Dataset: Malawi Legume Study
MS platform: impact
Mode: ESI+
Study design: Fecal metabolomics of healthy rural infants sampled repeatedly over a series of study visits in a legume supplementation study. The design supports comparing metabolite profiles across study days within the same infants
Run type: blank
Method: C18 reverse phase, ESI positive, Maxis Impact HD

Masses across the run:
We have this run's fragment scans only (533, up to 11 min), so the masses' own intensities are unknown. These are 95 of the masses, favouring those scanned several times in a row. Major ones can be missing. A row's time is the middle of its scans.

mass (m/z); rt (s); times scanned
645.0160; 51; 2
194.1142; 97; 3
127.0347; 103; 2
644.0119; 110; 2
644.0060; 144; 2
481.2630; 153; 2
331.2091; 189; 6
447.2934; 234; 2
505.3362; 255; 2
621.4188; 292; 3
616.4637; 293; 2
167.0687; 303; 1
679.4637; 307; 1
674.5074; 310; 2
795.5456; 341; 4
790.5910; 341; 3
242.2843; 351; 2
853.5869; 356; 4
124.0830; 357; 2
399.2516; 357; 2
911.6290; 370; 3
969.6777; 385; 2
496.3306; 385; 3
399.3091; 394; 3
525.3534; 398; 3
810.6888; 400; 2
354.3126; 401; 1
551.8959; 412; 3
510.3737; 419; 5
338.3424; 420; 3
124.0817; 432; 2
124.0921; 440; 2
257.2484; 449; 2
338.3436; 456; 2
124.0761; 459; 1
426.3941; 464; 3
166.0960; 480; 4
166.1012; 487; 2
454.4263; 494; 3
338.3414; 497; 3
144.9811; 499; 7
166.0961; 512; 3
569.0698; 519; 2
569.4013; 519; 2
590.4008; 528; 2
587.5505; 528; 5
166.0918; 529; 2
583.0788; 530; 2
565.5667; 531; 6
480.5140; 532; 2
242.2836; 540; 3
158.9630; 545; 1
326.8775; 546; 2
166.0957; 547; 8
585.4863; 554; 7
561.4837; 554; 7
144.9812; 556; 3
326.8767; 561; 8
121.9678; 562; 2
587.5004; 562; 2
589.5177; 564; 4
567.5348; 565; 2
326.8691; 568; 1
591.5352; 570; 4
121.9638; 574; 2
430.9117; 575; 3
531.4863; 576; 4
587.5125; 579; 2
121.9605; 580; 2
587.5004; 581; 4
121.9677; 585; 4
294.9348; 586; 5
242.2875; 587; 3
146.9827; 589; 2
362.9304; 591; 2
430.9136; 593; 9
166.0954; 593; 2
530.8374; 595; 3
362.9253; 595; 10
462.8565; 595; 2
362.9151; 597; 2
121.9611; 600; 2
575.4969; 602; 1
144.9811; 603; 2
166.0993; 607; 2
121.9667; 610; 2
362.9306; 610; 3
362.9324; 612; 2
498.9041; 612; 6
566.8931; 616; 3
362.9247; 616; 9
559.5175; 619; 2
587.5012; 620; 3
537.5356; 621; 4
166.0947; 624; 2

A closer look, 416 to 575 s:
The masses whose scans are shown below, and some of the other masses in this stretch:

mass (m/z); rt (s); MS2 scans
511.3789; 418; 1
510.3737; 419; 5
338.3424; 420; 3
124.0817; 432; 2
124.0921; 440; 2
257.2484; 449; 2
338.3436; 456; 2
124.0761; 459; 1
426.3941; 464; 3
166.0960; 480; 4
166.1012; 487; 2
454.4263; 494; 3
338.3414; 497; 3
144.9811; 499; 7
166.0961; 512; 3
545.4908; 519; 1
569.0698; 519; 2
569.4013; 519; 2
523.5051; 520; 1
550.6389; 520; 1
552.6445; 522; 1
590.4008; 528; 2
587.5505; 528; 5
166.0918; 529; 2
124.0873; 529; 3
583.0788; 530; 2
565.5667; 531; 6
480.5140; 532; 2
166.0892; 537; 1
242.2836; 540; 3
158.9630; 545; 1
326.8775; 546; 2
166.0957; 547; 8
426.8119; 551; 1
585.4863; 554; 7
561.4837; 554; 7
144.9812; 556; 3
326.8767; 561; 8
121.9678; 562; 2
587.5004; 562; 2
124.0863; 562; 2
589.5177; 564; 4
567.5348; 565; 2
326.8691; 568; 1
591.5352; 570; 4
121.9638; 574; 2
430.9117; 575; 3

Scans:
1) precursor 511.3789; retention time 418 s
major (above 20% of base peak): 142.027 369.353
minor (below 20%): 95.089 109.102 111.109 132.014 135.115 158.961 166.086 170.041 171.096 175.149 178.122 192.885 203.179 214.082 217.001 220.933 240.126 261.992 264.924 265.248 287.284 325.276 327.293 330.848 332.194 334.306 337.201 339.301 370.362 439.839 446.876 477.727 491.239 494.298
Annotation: Ion formula probably C33H51O4+.

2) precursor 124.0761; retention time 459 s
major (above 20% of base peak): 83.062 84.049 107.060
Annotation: Ion formula probably C7H10NO+. A better scan would help confirm this.

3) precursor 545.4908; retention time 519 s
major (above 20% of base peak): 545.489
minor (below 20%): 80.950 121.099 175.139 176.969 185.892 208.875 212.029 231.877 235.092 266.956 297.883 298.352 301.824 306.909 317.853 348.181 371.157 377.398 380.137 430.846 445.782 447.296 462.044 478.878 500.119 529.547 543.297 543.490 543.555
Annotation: Ion formula probably C34H66NaO3+. This ion alone may not settle the call.

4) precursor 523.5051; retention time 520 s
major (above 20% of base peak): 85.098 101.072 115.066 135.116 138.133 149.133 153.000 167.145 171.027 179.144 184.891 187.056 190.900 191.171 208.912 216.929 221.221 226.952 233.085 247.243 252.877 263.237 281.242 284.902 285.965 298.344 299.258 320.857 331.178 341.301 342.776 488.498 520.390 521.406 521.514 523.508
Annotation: Low-mass fragments fit 149.133 C11H17+, 101.072 C4H9N2O+. No formula scored well. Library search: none.

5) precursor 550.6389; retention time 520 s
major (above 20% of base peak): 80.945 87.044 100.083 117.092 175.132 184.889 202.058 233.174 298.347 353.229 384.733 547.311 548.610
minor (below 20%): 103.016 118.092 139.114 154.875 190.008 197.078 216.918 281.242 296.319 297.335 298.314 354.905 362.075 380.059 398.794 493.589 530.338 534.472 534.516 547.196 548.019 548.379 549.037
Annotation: Low-mass fragments fit 117.092 C6H13O2+, 87.044 C4H7O2+. No formula scored well. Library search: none.

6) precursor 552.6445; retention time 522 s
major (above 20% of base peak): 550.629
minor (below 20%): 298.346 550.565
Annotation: Ion formula probably C38H82N+.

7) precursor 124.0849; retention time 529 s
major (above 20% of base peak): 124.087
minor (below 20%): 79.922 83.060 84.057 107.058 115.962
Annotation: Neutral losses: NH3 to 107.058. Low-mass fragments fit 83.060 C4H7N2+. No formula scored well. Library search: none.

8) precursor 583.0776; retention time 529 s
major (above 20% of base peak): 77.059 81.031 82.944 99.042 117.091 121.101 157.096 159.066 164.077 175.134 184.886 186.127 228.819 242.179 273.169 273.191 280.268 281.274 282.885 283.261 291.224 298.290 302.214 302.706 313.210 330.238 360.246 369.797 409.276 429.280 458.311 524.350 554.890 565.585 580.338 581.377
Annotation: Low-mass fragments fit 121.101 C9H13+, 77.059 C3H9O2+. No formula scored well. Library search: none.

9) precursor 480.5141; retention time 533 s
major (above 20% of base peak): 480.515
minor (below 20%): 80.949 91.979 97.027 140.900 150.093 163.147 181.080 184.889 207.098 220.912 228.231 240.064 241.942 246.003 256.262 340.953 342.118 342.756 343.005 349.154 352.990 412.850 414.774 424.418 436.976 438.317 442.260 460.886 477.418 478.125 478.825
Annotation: Assigned ions: 256.262 C16H34NO+, 228.231 C14H30NO+. Ion formula probably C32H66NO+.

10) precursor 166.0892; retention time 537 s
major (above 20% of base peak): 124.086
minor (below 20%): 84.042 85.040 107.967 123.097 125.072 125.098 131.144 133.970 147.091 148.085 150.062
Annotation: No formula scored well. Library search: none.

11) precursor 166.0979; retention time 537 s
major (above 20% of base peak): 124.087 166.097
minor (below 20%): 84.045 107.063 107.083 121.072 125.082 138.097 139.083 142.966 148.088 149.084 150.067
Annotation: Neutral losses: C2H2O to 124.087. Ion C8H12N3O+, likely [M+H]+ of C8H11N3O; structure open. A better scan would help confirm this.

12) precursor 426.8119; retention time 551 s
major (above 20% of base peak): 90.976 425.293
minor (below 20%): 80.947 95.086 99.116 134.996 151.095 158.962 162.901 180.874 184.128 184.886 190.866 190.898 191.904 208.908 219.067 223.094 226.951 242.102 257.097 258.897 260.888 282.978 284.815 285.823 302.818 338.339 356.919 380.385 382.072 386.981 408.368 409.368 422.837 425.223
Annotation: Low-mass fragments fit 99.116 C7H15+, 95.086 C7H11+. No formula scored well. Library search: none.

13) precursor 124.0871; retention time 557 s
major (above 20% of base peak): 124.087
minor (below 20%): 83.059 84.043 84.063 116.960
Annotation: Ion formula C6H10N3+; adduct and structure open.

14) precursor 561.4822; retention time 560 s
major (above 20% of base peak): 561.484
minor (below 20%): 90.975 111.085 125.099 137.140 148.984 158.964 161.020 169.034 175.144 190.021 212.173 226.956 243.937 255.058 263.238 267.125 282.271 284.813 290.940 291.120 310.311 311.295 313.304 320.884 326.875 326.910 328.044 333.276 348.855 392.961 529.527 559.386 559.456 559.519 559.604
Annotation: Ion formula C34H66NaO4+; adduct and structure open. This ion alone may not settle the call.

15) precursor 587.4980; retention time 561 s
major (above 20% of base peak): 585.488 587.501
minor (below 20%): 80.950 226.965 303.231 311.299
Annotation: Ion formula probably C36H68NaO4+. A better scan would help confirm this.

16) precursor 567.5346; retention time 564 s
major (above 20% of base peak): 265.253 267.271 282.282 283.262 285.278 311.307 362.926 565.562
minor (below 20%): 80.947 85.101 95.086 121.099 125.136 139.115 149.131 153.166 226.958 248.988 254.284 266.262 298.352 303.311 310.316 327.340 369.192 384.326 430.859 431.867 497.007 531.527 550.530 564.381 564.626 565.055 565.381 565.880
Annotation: Ion formula probably C36H71O4+. Much of the strong signal is not assigned to this ion.

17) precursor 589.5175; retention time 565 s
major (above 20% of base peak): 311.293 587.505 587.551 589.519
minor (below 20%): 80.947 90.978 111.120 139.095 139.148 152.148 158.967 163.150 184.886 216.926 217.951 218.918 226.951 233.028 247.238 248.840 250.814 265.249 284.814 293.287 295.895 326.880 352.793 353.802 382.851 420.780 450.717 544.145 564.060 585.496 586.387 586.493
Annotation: Ion formula probably C36H70NaO4+. A better scan would help confirm this.

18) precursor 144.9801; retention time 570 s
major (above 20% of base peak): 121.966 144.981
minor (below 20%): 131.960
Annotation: Likely inorganic or metal-containing ion.

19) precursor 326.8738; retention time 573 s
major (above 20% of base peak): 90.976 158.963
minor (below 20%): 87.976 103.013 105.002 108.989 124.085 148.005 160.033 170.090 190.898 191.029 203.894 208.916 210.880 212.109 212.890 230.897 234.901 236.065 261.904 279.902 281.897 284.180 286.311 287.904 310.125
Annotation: Likely inorganic or metal-containing ion.

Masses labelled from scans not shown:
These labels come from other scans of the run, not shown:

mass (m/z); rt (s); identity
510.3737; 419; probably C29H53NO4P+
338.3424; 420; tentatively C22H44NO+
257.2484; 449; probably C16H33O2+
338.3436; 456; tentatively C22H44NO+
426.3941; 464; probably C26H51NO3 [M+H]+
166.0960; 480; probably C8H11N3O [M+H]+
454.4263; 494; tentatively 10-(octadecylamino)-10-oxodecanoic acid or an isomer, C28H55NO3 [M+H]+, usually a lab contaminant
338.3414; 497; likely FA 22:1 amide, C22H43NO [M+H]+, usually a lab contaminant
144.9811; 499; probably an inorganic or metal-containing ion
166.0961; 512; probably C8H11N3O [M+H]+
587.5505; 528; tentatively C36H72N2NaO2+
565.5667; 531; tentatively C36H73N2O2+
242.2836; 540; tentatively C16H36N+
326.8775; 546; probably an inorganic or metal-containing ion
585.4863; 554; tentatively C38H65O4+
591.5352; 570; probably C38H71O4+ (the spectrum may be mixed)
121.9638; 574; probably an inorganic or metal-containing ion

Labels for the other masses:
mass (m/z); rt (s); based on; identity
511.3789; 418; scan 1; tentatively C33H51O4+
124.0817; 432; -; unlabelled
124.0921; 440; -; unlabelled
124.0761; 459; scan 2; tentatively C7H10NO+
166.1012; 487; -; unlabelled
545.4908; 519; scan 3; tentatively C34H66NaO3+
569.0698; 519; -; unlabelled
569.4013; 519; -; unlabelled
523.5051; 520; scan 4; unlabelled
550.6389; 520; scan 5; unlabelled
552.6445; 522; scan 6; tentatively C38H82N+
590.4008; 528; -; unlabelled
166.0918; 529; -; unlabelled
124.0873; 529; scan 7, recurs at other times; unlabelled (perhaps background, or a peak's tail)
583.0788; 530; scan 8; unlabelled
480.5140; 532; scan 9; tentatively C32H66NO+
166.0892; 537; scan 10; unlabelled
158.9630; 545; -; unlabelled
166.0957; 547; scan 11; probably C8H11N3O [M+H]+
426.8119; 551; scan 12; unlabelled
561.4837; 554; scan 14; probably C34H66NaO4+
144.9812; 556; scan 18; probably an inorganic or metal-containing ion
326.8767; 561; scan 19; probably an inorganic or metal-containing ion
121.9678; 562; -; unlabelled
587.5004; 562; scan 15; tentatively C36H68NaO4+
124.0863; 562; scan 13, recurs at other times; probably C6H10N3+ (perhaps background, or a peak's tail)
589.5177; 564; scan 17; tentatively C36H70NaO4+
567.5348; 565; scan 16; tentatively C36H71O4+ (the spectrum may be mixed)
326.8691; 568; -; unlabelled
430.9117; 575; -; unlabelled